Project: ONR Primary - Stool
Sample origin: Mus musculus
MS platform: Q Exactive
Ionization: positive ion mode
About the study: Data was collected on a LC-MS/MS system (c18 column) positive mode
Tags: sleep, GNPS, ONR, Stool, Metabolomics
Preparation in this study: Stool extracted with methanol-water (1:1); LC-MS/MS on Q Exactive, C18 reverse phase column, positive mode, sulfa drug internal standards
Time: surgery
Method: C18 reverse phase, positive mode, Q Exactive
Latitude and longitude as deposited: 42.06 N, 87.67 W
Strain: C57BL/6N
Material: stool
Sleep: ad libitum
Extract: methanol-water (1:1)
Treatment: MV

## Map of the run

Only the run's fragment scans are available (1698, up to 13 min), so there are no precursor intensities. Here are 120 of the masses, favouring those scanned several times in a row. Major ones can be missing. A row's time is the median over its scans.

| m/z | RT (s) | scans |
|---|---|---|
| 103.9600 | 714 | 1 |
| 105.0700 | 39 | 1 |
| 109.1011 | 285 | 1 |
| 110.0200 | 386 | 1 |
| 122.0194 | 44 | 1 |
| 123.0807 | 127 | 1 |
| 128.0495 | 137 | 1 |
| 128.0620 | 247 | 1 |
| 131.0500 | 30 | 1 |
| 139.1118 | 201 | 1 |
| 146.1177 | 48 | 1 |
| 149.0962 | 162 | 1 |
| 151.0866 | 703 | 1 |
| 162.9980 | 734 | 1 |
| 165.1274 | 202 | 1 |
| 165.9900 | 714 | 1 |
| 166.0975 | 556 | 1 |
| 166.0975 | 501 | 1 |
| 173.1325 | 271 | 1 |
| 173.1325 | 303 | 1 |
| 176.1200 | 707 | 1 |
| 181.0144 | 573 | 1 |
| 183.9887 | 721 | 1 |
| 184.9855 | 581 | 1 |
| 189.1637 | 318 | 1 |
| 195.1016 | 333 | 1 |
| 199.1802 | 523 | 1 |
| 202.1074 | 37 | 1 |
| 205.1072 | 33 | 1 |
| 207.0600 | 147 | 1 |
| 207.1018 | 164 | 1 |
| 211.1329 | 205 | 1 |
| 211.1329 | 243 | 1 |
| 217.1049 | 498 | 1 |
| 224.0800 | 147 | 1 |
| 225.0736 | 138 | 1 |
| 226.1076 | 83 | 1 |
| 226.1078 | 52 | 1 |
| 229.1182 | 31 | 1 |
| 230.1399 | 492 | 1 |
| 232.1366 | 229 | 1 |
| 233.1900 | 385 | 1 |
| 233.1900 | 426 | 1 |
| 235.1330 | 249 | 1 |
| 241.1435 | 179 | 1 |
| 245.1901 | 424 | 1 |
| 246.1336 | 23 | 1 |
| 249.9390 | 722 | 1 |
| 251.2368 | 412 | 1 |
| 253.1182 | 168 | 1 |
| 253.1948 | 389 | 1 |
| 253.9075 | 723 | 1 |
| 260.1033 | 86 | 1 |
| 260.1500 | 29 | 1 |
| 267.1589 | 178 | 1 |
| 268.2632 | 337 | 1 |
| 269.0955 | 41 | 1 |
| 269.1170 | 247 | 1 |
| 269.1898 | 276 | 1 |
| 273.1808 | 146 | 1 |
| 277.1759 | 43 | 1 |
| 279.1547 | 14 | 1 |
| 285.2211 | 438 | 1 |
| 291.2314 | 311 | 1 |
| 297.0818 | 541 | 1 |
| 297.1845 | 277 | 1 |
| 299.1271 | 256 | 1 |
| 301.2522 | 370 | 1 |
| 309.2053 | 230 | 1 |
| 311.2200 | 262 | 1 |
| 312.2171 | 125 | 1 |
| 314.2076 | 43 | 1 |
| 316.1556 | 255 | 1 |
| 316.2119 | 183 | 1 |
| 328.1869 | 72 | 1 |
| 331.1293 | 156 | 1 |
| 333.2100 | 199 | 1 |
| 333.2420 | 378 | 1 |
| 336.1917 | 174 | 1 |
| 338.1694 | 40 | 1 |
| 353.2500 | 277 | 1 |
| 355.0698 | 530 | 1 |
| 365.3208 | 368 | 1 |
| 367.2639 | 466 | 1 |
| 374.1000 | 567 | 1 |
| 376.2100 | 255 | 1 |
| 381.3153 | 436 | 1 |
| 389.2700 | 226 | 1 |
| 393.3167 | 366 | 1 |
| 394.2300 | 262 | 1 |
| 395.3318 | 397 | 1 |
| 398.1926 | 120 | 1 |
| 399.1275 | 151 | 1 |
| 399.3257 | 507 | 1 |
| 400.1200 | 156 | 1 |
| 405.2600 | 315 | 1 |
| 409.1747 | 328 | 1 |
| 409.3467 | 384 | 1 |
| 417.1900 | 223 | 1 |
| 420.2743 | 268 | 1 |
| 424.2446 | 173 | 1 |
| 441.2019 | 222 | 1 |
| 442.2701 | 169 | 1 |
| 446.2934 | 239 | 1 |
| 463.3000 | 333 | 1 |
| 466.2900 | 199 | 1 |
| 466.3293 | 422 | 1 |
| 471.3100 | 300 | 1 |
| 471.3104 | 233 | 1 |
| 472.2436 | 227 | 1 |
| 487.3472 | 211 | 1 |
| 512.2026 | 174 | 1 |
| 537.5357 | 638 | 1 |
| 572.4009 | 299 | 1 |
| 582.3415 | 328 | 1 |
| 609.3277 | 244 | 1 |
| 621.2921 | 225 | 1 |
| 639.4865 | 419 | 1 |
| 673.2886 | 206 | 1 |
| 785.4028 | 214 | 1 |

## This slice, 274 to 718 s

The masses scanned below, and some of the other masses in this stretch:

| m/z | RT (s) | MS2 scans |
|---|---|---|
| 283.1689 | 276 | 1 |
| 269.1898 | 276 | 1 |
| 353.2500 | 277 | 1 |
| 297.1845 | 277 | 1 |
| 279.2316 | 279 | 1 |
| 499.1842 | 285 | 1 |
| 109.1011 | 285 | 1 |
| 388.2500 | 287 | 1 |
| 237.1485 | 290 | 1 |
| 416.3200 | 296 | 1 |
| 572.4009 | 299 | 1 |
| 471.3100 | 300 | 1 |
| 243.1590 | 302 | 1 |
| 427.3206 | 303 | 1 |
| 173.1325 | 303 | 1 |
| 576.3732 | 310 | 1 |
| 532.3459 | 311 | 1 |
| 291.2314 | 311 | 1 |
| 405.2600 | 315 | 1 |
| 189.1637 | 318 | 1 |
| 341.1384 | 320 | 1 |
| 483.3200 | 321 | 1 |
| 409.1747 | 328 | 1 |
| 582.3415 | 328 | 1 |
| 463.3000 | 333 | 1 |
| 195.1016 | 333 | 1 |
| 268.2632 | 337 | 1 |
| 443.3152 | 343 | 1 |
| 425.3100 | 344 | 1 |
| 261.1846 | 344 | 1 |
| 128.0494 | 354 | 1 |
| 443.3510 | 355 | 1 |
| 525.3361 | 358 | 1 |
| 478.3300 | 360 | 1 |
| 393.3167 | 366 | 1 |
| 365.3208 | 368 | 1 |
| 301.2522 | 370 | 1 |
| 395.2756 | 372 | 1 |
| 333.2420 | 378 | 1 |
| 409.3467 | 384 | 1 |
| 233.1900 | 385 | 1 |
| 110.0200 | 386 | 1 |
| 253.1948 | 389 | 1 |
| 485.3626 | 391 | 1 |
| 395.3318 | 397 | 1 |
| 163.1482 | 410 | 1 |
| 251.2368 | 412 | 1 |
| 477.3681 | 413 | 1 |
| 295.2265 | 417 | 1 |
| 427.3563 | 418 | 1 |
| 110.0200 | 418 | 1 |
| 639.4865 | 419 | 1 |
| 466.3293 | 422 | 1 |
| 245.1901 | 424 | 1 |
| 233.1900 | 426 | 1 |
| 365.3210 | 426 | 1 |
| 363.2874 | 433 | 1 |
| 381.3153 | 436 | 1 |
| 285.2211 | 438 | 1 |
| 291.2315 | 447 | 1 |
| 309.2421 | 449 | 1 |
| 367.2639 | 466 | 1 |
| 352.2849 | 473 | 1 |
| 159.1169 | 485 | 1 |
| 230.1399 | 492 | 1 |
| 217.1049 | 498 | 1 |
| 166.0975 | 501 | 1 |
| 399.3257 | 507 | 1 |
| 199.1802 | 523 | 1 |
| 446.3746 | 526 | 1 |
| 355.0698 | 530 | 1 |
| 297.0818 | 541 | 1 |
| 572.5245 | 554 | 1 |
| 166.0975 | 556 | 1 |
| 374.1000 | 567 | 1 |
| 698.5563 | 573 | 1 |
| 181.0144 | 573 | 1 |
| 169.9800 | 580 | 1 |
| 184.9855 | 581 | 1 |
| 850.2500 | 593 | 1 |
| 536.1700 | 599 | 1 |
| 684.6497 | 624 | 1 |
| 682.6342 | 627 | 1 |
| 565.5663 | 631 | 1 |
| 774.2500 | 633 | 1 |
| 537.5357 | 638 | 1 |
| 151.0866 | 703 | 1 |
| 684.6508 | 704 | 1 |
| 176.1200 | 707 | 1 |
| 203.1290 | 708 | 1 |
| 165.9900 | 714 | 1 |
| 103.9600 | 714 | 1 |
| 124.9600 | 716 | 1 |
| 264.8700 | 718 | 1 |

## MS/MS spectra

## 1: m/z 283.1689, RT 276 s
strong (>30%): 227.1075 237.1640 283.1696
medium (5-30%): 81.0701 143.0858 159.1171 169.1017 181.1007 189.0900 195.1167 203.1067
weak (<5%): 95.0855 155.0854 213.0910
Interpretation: Tentative composition C19H23O2+. (p = 0.81).
Peaks:
  81.0701 C6H9+
  95.0855 C7H11+ (C12H12O2 lost)
  143.0858 C11H11+ (C8H12O2 lost)
  155.0854 C12H11+ (C7H12O2 lost)
  159.1171 C12H15+ (C7H8O2 lost)
  169.1017 C13H13+ (C6H10O2 lost)
  181.1007 C14H13+ (C5H10O2 lost)
  195.1167 C15H15+ (C4H8O2 lost)
  203.1067 C13H15O2+ (C6H8 lost)
  213.0910 C14H13O2+ (C5H10 lost)
  227.1075 C15H15O2+ (C4H8 lost)
  237.1640 C18H21+ (CH2O2 lost)
  283.1696 precursor

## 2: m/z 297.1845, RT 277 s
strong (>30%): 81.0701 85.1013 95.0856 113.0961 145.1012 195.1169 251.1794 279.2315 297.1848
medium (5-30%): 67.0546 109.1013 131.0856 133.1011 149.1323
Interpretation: Ion formula C20H25O2+; adduct and structure open. This scan alone may not settle the call. (p = 0.90).
Peaks:
  67.0546 C5H7+
  81.0701 C6H9+
  85.1013 C6H13+
  95.0856 C7H11+
  109.1013 C8H13+ (C12H12O2 lost)
  113.0961 C7H13O+ (C13H12O lost)
  131.0856 C10H11+ (C10H14O2 lost)
  133.1011 C10H13+ (C10H12O2 lost)
  145.1012 C11H13+ (C9H12O2 lost)
  149.1323 C11H17+ (C9H8O2 lost)
  195.1169 C15H15+ (C5H10O2 lost)
  251.1794 C19H23+ (CH2O2 lost)
  297.1848 precursor

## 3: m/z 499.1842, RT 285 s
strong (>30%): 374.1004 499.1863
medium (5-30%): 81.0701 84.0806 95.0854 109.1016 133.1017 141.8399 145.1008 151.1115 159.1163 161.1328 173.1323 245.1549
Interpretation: Small ions: 173.1323 C13H17+, 161.1328 C12H17+, 159.1163 C12H15+, 151.1115 C10H15O+, 145.1008 C11H13+, 133.1017 C10H13+, 109.1016 C8H13+, 95.0854 C7H11+, 84.0806 C5H10N+, 81.0701 C6H9+. Formula: undetermined. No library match.

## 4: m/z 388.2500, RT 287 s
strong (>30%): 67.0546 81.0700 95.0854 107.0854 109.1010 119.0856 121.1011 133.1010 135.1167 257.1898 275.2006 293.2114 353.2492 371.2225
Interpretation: Ion C20H38NO4S+, likely [M+NH4]+ of C20H34O4S; structure open. (p = 0.70).
Peaks:
  67.0546 C5H7+
  81.0700 C6H9+
  95.0854 C7H11+
  107.0854 C8H11+
  109.1010 C8H13+
  119.0856 C9H11+
  121.1011 C9H13+
  133.1010 C10H13+
  135.1167 C10H15+
  257.1898 C18H25O+
  275.2006 C18H27O2+
  293.2114 C18H29O3+

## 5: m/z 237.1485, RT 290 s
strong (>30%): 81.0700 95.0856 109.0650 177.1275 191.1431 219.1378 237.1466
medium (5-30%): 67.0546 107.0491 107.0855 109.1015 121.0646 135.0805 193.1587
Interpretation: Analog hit: Dihydroactinidiolide | CC1(C)CCCC2(C)OC(=O)C=C12 | [M+H]+ | delta +56.0262 | +C3H4O. That gives C14H20O3 ([M+H]+). The scaffold is a hypothesis.
Peaks:
  67.0546 C5H7+ (C9H14O3 lost)
  81.0700 C6H9+ (C8H12O3 lost)
  95.0856 C7H11+ (C7H10O3 lost)
  107.0491 C7H7O+ (C7H14O2 lost)
  107.0855 C8H11+ (C6H10O3 lost)
  109.0650 C7H9O+ (C7H12O2 lost)
  109.1015 C8H13+ (C6H8O3 lost)
  121.0646 C8H9O+ (C6H12O2 lost)
  135.0805 C9H11O+ (C5H10O2 lost)
  177.1275 C12H17O+ (C2H4O2 lost)
  191.1431 C13H19O+ (CH2O2 lost)
  193.1587 C13H21O+ (CO2 lost)
  219.1378 C14H19O2+ (H2O lost)
  237.1466 precursor

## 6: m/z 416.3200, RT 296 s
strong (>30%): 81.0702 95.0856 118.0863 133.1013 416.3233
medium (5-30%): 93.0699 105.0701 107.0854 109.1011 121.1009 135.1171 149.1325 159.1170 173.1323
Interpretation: Formula candidates: C23H46NO3S+ 0.66. Top candidate: [M+H]+ of C23H45NO3S. Under C23H46NO3S+: peaks explained: 173.1323 C13H17+, 159.1170 C12H15+, 149.1325 C11H17+, 135.1171 C10H15+, 133.1013 C10H13+, 121.1009 C9H13+, 118.0863 C5H12NO2+, 109.1011 C8H13+, 107.0854 C8H11+, 105.0701 C8H9+, 95.0856 C7H11+, 93.0699 C7H9+, 81.0702 C6H9+. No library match.

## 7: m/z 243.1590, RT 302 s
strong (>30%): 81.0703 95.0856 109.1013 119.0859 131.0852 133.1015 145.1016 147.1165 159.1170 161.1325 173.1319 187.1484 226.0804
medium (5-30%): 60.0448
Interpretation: Ion formula C13H23O4+; adduct and structure open. (p = 0.93).
Peaks:
  81.0703 C6H9+ (C7H14O4 lost)
  95.0856 C7H11+ (C6H12O4 lost)
  109.1013 C8H13+ (C5H10O4 lost)
  119.0859 C9H11+
  131.0852 C10H11+
  133.1015 C10H13+
  145.1016 C11H13+
  147.1165 C11H15+
  159.1170 C12H15+
  161.1325 C12H17+

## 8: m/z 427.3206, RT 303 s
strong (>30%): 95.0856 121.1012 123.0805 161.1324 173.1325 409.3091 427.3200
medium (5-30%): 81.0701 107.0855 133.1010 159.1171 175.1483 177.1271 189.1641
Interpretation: Level 3: related to the [M+H-H2O]+ ion of enoxolone, CC1(C(=O)O)CCC2(C)CCC3(C)C(=CC(=O)C4C5(C)CCC(O)C(C)(C)C5CCC43C)C2C1, with -C2H2 (-26.0157 Da). That gives C28H43O3+. The scaffold is a hypothesis.
Peaks:
  81.0701 C6H9+
  95.0856 C7H11+
  107.0855 C8H11+
  121.1012 C9H13+
  123.0805 C8H11O+
  133.1010 C10H13+
  159.1171 C12H15+
  161.1324 C12H17+
  173.1325 C13H17+
  175.1483 C13H19+
  189.1641 C14H21+
  409.3091 C28H41O2+ (H2O lost)
  427.3200 precursor

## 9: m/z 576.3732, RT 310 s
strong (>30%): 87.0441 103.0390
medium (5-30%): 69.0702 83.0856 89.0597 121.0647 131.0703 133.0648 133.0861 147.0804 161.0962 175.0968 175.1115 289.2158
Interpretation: Ion C29H54NO10+, likely [M+NH4]+ of C29H50O10; structure open. (p = 0.93).
Peaks:
  69.0702 C5H9+
  83.0856 C6H11+
  87.0441 C4H7O2+
  89.0597 C4H9O2+
  103.0390 C4H7O3+
  121.0647 C8H9O+
  131.0703 C6H11O3+
  133.0648 C9H9O+
  133.0861 C6H13O3+
  147.0804 C10H11O+
  161.0962 C11H13O+
  175.0968 C8H15O4+
  175.1115 C12H15O+
  289.2158 C19H29O2+

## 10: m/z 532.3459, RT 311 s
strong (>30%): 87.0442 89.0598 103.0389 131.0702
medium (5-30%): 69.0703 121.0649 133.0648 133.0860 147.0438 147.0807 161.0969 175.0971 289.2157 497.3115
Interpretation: Ion C27H50NO9+, likely [M+NH4]+ of C27H46O9; structure open. (p = 0.91). Class: Benzene and substituted derivatives.
Peaks:
  69.0703 C5H9+
  87.0442 C4H7O2+
  89.0598 C4H9O2+
  103.0389 C4H7O3+
  121.0649 C8H9O+
  131.0702 C6H11O3+
  133.0648 C9H9O+
  133.0860 C6H13O3+
  147.0438 C9H7O2+
  147.0807 C10H11O+
  161.0969 C11H13O+
  175.0971 C8H15O4+
  289.2157 C19H29O2+
  497.3115 C27H45O8+ (H2O + NH3 lost)

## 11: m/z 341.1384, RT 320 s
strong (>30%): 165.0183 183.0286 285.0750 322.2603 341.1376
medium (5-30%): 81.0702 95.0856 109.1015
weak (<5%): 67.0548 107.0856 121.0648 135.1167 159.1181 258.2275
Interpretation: Ion formula C20H21O5+; adduct and structure open. (p = 1.00). Class: Flavonoids.
Peaks:
  81.0702 C6H9+
  95.0856 C7H11+
  107.0856 C8H11+
  109.1015 C8H13+
  121.0648 C8H9O+
  165.0183 C8H5O4+ (C12H16O lost)
  183.0286 C8H7O5+ (C12H14 lost)
  285.0750 C16H13O5+ (C4H8 lost)
  341.1376 precursor

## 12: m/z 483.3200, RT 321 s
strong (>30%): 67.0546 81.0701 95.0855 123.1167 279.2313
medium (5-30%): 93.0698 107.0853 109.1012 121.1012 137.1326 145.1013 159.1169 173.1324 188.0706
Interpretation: Ion formula C29H43N2O4+; adduct and structure open. (p = 0.95).
Peaks:
  67.0546 C5H7+
  81.0701 C6H9+
  93.0698 C7H9+
  95.0855 C7H11+
  107.0853 C8H11+
  109.1012 C8H13+
  121.1012 C9H13+
  123.1167 C9H15+
  137.1326 C10H17+
  145.1013 C11H13+
  159.1169 C12H15+
  173.1324 C13H17+
  188.0706 C11H10NO2+
  279.2313 C18H31O2+

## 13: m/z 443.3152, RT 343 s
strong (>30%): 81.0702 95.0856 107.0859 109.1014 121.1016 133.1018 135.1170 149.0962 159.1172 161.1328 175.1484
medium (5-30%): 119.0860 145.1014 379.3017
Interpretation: Level 3: related to the [M+H]+ ion of a known compound, CC(C(O)C=CC(C)(C)O)C1CCC2(C)C3C(=O)C=C4C(CCC(O)C4(C)C)C3(C)CCC12C, with -C2H6 (-30.0470 Da). That gives C28H42O4 ([M+H]+). Treat the relationship as a lead only.
Peaks:
  81.0702 C6H9+
  95.0856 C7H11+
  107.0859 C8H11+
  109.1014 C8H13+
  119.0860 C9H11+
  121.1016 C9H13+
  133.1018 C10H13+
  135.1170 C10H15+
  145.1014 C11H13+
  149.0962 C10H13O+
  159.1172 C12H15+
  161.1328 C12H17+
  175.1484 C13H19+

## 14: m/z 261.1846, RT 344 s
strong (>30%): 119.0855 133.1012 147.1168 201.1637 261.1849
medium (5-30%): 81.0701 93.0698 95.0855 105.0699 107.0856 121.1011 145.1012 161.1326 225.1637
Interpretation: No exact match. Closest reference: Dihydrotestosterone, CC12CCC3C(CCC4CC(=O)CCC43C)C1CCC2O ([M+H]+ 291.2319), shifted by -30.0470 (-C2H6). So [M+H]+ of C17H24O2. The link is tentative.
Peaks:
  81.0701 C6H9+ (C11H16O2 lost)
  93.0698 C7H9+ (C10H16O2 lost)
  95.0855 C7H11+ (C10H14O2 lost)
  105.0699 C8H9+ (C9H16O2 lost)
  107.0856 C8H11+ (C9H14O2 lost)
  119.0855 C9H11+ (C8H14O2 lost)
  121.1011 C9H13+ (C8H12O2 lost)
  133.1012 C10H13+ (C7H12O2 lost)
  145.1012 C11H13+ (C6H12O2 lost)
  147.1168 C11H15+ (C6H10O2 lost)
  161.1326 C12H17+ (C5H8O2 lost)
  201.1637 C15H21+ (C2H4O2 lost)
  225.1637 C17H21+ (2 H2O lost)
  261.1849 precursor

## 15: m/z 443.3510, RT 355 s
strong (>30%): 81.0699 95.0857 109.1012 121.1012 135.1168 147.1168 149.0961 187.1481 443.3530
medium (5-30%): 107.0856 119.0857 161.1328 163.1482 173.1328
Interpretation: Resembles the [M+H]+ spectrum of a known compound (CC(C(O)C=CC(C)(C)O)C1CCC2(C)C3C(=O)C=C4C(CCC(O)C4(C)C)C3(C)CCC12C, m/z 473.3625); the precursor differs by -CH2O. Ion C29H47O3+, neutral C29H46O3. The scaffold is a hypothesis.
Peaks:
  81.0699 C6H9+
  95.0857 C7H11+
  107.0856 C8H11+
  109.1012 C8H13+
  119.0857 C9H11+
  121.1012 C9H13+
  135.1168 C10H15+
  147.1168 C11H15+
  149.0961 C10H13O+
  161.1328 C12H17+
  163.1482 C12H19+
  173.1328 C13H17+
  187.1481 C14H19+
  443.3530 precursor

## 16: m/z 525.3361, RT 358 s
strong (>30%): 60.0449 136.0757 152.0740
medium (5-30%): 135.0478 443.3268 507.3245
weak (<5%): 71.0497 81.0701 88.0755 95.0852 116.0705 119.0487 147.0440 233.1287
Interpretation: Formula only (level 4): C28H48N2O5S, [M+H]+.
Peaks:
  60.0449 C2H6NO+
  135.0478 C5H11O2S+
  136.0757 C8H10NO+
  152.0740 C5H14NO2S+
  443.3268 C27H43N2O3+
  507.3245 C28H47N2O4S+ (H2O lost)

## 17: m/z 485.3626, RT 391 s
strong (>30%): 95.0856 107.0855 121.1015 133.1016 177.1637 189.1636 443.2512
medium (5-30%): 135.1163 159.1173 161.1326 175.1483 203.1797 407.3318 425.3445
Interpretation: Ion formula C31H49O4+; adduct and structure open. (p = 1.00). Class: Prenol lipids.
Peaks:
  95.0856 C7H11+
  107.0855 C8H11+
  121.1015 C9H13+
  133.1016 C10H13+
  135.1163 C10H15+
  159.1173 C12H15+
  161.1326 C12H17+
  175.1483 C13H19+
  177.1637 C13H21+
  189.1636 C14H21+
  203.1797 C15H23+
  407.3318 C29H43O+ (C2H6O3 lost)

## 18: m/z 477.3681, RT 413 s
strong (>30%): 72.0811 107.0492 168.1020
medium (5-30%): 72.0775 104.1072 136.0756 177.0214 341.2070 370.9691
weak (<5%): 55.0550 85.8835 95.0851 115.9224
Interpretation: Tentative composition C28H49N2O4+. (p = 0.74).
Peaks:
  55.0550 C4H7+
  72.0811 C4H10N+
  95.0851 C7H11+
  104.1072 C5H14NO+
  107.0492 C7H7O+
  136.0756 C8H10NO+
  168.1020 C9H14NO2+

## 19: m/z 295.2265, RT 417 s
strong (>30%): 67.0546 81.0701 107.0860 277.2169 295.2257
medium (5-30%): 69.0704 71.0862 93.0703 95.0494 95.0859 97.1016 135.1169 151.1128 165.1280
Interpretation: Ion C18H31O3+, likely [M+H]+ of C18H30O3; structure open. (p = 0.94). Class: Fatty Acyls.
Peaks:
  67.0546 C5H7+
  69.0704 C5H9+
  71.0862 C5H11+
  81.0701 C6H9+
  93.0703 C7H9+
  95.0494 C6H7O+
  95.0859 C7H11+
  97.1016 C7H13+ (C11H18O3 lost)
  107.0860 C8H11+ (C10H20O3 lost)
  135.1169 C10H15+ (C8H16O3 lost)
  151.1128 C10H15O+ (C8H16O2 lost)
  165.1280 C11H17O+ (C7H14O2 lost)
  277.2169 C18H29O2+ (H2O lost)
  295.2257 precursor

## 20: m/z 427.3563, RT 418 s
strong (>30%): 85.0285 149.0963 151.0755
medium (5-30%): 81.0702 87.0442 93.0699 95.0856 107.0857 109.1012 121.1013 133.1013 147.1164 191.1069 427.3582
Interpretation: Ion formula C29H47O2+; adduct and structure open. This scan alone may not settle the call. (p = 0.95).
Peaks:
  81.0702 C6H9+
  85.0285 C4H5O2+
  87.0442 C4H7O2+
  93.0699 C7H9+
  95.0856 C7H11+
  107.0857 C8H11+
  109.1012 C8H13+
  121.1013 C9H13+
  133.1013 C10H13+
  147.1164 C11H15+
  149.0963 C10H13O+
  151.0755 C9H11O2+
  191.1069 C12H15O2+
  427.3582 precursor

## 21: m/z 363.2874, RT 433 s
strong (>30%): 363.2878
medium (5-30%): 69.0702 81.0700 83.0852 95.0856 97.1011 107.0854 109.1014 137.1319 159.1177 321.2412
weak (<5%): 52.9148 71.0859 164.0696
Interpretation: Ion formula C21H40NaO3+; adduct and structure open. Another ion of the same compound would help confirm this. (p = 0.92).
Peaks:
  69.0702 C5H9+
  71.0859 C5H11+
  81.0700 C6H9+
  83.0852 C6H11+
  95.0856 C7H11+
  97.1011 C7H13+
  107.0854 C8H11+
  109.1014 C8H13+
  137.1319 C10H17+
  159.1177 C12H15+
  321.2412 C18H34NaO3+ (C3H6 lost)
  363.2878 precursor

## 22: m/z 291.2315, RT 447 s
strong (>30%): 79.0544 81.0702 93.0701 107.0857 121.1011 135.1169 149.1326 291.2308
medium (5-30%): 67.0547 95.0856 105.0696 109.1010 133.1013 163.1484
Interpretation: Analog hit: FA 18:3;O | [M+H-H2O]+ | delta +14.0157 | +CH2. Ion formula C19H31O2+. Suggests one more CH2 (methylated form or homolog).
Peaks:
  67.0547 C5H7+
  79.0544 C6H7+
  81.0702 C6H9+
  93.0701 C7H9+ (C12H22O2 lost)
  95.0856 C7H11+ (C12H20O2 lost)
  105.0696 C8H9+ (C11H22O2 lost)
  107.0857 C8H11+ (C11H20O2 lost)
  109.1010 C8H13+ (C11H18O2 lost)
  121.1011 C9H13+ (C10H18O2 lost)
  133.1013 C10H13+ (C9H18O2 lost)
  135.1169 C10H15+ (C9H16O2 lost)
  149.1326 C11H17+ (C8H14O2 lost)
  163.1484 C12H19+ (C7H12O2 lost)
  291.2308 precursor

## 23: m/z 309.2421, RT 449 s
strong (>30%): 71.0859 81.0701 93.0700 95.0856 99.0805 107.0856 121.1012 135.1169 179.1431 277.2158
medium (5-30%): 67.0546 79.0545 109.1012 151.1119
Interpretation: Tentatively the lipid FA 18:3;O methyl ester (C19H32O3, [M+H]+). (p = 0.65).
Peaks:
  67.0546 C5H7+
  71.0859 C5H11+
  79.0545 C6H7+
  81.0701 C6H9+
  93.0700 C7H9+
  95.0856 C7H11+
  99.0805 C6H11O+
  107.0856 C8H11+
  109.1012 C8H13+
  121.1012 C9H13+ (C10H20O3 lost)
  135.1169 C10H15+ (C9H18O3 lost)
  151.1119 C10H15O+ (C9H18O2 lost)
  179.1431 C12H19O+ (C7H14O2 lost)
  277.2158 C18H29O2+ (CH4O lost)

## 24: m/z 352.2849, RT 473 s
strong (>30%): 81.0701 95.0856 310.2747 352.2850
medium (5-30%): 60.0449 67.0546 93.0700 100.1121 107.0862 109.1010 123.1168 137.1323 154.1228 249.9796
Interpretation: Ion formula C21H38NO3+; adduct and structure open. (p = 0.99).
Peaks:
  60.0449 C2H6NO+
  67.0546 C5H7+
  81.0701 C6H9+
  93.0700 C7H9+
  95.0856 C7H11+
  100.1121 C6H14N+
  107.0862 C8H11+
  109.1010 C8H13+
  123.1168 C9H15+
  137.1323 C10H17+
  154.1228 C9H16NO+ (C12H22O2 lost)
  310.2747 C19H36NO2+ (C2H2O lost)
  352.2850 precursor

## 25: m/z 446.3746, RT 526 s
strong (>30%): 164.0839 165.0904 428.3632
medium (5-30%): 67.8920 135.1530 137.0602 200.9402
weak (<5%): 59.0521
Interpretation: Level 4: C27H47N3O2 | [M+H]+.
Peaks:
  137.0602 C8H9O2+
  164.0839 C10H12O2+•
  165.0904 C10H13O2+
  428.3632 C27H46N3O+ (H2O lost)

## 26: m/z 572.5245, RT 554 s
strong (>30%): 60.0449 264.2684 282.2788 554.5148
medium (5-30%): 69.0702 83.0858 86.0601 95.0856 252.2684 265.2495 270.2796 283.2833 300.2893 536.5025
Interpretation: Ion formula C34H70NO5+; adduct and structure open. (p = 1.00). Class: Sphingolipids.
Peaks:
  60.0449 C2H6NO+
  69.0702 C5H9+
  83.0858 C6H11+
  86.0601 C4H8NO+
  95.0856 C7H11+
  252.2684 C17H34N+
  264.2684 C18H34N+
  270.2796 C17H36NO+
  282.2788 C18H36NO+
  300.2893 C18H38NO2+
  536.5025 C34H66NO3+ (2 H2O lost)
  554.5148 C34H68NO4+ (H2O lost)

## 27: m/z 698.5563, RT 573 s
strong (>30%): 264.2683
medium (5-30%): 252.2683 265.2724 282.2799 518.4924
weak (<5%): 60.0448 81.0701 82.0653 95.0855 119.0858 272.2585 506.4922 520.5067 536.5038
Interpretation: Fragments are those of a hexosylceramide. Mass fits HexCer 18:1;O2/16:1, C40H75NO8, as [M+H]+.
Peaks:
  119.0858 C9H11+
  252.2683 C17H34N+
  264.2683 C18H34N+
  272.2585 C16H34NO2+
  282.2799 C18H36NO+
  518.4924 C34H64NO2+ (C6H12O6 lost)

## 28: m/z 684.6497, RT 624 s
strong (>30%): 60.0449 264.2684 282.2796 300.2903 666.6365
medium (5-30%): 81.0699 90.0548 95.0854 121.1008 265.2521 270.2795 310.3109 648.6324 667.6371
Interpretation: Ion C42H86NO5+, likely [M+H]+ of C42H85NO5; structure open. (p = 0.96). Class: Sphingolipids.
Peaks:
  60.0449 C2H6NO+
  81.0699 C6H9+
  90.0548 C3H8NO2+
  95.0854 C7H11+
  121.1008 C9H13+
  264.2684 C18H34N+
  265.2521 C18H33O+
  270.2795 C17H36NO+
  282.2796 C18H36NO+
  300.2903 C18H38NO2+
  310.3109 C20H40NO+

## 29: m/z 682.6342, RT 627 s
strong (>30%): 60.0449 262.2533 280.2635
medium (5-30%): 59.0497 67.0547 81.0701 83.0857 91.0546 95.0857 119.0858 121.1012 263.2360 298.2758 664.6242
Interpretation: Ion C42H84NO5+, likely [M+H]+ of C42H83NO5; structure open. (p = 0.95).
Peaks:
  59.0497 C3H7O+
  60.0449 C2H6NO+
  67.0547 C5H7+
  81.0701 C6H9+
  83.0857 C6H11+
  91.0546 C7H7+
  95.0857 C7H11+
  119.0858 C9H11+
  121.1012 C9H13+
  262.2533 C18H32N+
  263.2360 C18H31O+
  280.2635 C18H34NO+
  664.6242 C42H82NO4+ (H2O lost)

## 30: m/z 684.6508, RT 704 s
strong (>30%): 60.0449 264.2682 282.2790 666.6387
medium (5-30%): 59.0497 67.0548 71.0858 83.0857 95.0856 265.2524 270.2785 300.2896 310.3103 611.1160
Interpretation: Ion C42H86NO5+, likely [M+H]+ of C42H85NO5; structure open. (p = 0.98). Class: Sphingolipids.
Peaks:
  59.0497 C3H7O+
  60.0449 C2H6NO+
  67.0548 C5H7+
  71.0858 C5H11+
  83.0857 C6H11+
  95.0856 C7H11+
  264.2682 C18H34N+
  265.2524 C18H33O+
  270.2785 C17H36NO+
  282.2790 C18H36NO+
  300.2896 C18H38NO2+
  310.3103 C20H40NO+
  666.6387 C42H84NO4+ (H2O lost)

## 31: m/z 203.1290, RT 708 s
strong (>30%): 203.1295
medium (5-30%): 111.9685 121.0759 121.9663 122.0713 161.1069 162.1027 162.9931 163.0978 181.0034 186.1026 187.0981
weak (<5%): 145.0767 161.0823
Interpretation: Tentative composition C11H15N4+. (p = 0.72).
Peaks:
  121.0759 C7H9N2+ (C4H6N2 lost)
  122.0713 C6H8N3+ (C5H7N lost)
  145.0767 C9H9N2+ (C2H6N2 lost)
  161.0823 C8H9N4+ (C3H6 lost)
  161.1069 C10H13N2+ (CH2N2 lost)
  162.1027 C9H12N3+ (C2H3N lost)
  163.0978 C8H11N4+ (C3H4 lost)
  186.1026 C11H12N3+ (NH3 lost)
  187.0981 C10H11N4+ (CH4 lost)
  203.1295 precursor

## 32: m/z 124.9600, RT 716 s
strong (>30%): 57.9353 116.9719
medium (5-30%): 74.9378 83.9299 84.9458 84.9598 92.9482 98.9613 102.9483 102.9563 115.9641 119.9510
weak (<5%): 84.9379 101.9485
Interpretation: Likely inorganic or metal-containing ion. (p = 0.80)

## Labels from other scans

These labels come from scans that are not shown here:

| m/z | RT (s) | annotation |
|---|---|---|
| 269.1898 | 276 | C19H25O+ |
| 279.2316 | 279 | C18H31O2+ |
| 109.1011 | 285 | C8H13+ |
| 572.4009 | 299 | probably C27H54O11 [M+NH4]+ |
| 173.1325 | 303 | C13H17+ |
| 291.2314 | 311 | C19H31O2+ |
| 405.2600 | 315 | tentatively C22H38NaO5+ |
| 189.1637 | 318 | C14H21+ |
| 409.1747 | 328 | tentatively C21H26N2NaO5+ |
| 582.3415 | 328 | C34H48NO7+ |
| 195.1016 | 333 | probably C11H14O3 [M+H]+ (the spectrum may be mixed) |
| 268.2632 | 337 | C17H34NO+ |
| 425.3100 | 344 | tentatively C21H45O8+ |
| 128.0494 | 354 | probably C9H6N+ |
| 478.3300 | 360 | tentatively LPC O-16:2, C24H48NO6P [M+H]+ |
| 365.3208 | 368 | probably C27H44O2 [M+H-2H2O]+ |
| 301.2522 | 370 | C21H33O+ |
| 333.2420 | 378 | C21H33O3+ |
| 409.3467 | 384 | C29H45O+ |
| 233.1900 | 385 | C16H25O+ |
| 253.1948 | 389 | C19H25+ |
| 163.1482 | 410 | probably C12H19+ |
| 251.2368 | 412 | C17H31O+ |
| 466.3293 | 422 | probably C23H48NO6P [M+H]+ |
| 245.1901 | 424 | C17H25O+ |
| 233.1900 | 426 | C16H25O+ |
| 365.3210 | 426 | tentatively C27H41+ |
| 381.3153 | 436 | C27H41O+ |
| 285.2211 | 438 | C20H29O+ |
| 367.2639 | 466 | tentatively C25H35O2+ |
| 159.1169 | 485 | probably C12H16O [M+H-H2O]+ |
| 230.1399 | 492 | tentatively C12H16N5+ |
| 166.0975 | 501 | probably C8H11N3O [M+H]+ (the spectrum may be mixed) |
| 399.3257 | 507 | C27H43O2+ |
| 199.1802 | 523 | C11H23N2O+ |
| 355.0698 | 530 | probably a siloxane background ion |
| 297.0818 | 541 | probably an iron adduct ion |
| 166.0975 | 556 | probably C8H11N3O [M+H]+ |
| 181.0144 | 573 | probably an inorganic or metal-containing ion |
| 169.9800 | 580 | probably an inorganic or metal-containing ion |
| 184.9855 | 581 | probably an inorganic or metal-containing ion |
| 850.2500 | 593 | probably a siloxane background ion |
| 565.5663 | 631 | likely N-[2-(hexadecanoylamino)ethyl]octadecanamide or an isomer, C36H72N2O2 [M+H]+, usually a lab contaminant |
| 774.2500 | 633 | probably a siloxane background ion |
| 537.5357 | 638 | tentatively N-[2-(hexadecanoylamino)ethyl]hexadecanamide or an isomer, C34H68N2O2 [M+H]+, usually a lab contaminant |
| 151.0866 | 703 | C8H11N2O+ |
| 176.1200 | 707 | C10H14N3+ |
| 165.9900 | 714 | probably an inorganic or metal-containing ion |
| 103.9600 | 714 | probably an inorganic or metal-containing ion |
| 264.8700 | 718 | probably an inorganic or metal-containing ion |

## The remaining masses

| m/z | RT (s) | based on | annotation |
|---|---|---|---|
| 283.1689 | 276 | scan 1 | tentatively C19H23O2+ |
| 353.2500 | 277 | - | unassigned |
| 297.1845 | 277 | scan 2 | probably C20H25O2+ |
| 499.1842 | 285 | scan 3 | unassigned |
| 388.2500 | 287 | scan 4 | probably C20H34O4S [M+NH4]+ |
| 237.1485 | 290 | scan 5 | probably C14H20O3 [M+H]+ |
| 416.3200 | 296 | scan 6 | unassigned |
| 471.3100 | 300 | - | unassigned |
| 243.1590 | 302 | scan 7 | C13H23O4+ |
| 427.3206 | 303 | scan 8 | C28H43O3+ |
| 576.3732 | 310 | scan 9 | probably C29H50O10 [M+NH4]+ |
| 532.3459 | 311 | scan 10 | probably C27H46O9 [M+NH4]+ |
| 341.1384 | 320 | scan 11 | C20H21O5+ |
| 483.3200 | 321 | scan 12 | C29H43N2O4+ |
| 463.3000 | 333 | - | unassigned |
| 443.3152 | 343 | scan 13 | probably C28H42O4 [M+H]+ |
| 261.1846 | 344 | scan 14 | probably C17H24O2 [M+H]+ |
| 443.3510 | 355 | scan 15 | probably C29H46O3 [M+H]+ |
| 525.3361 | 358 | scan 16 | probably C28H48N2O5S [M+H]+ |
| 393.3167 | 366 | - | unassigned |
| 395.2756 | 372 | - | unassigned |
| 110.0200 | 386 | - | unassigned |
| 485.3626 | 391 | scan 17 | C31H49O4+ |
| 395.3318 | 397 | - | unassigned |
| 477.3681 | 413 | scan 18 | tentatively C28H49N2O4+ |
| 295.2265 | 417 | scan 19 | probably C18H30O3 [M+H]+ |
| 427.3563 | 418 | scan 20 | probably C29H47O2+ |
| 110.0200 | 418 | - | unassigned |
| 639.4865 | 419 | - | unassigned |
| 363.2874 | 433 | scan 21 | probably C21H40NaO3+ |
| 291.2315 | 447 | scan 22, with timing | probably [M+H-H2O]+ of the molecule that gives 309.2421 (tentatively FA 18:3;O methyl ester) |
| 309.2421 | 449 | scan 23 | tentatively FA 18:3;O methyl ester, C19H32O3 [M+H]+ |
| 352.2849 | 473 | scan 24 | C21H38NO3+ |
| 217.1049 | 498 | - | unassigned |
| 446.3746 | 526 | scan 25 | probably C27H47N3O2 [M+H]+ |
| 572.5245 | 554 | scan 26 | C34H70NO5+ |
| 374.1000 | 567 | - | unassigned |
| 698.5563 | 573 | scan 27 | HexCer 18:1;O2/16:1, C40H75NO8 [M+H]+ |
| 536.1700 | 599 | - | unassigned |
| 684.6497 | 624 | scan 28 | probably C42H85NO5 [M+H]+ |
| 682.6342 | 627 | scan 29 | probably C42H83NO5 [M+H]+ |
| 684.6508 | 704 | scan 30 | probably C42H85NO5 [M+H]+ |
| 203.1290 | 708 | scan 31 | tentatively C11H15N4+ |
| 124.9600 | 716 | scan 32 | probably an inorganic or metal-containing ion |

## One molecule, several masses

- At 449 s, 2 masses probably come from one molecule, tentatively FA 18:3;O methyl ester (C19H32O3): 309.2421 [M+H]+ and 291.2315 [M+H-H2O]+.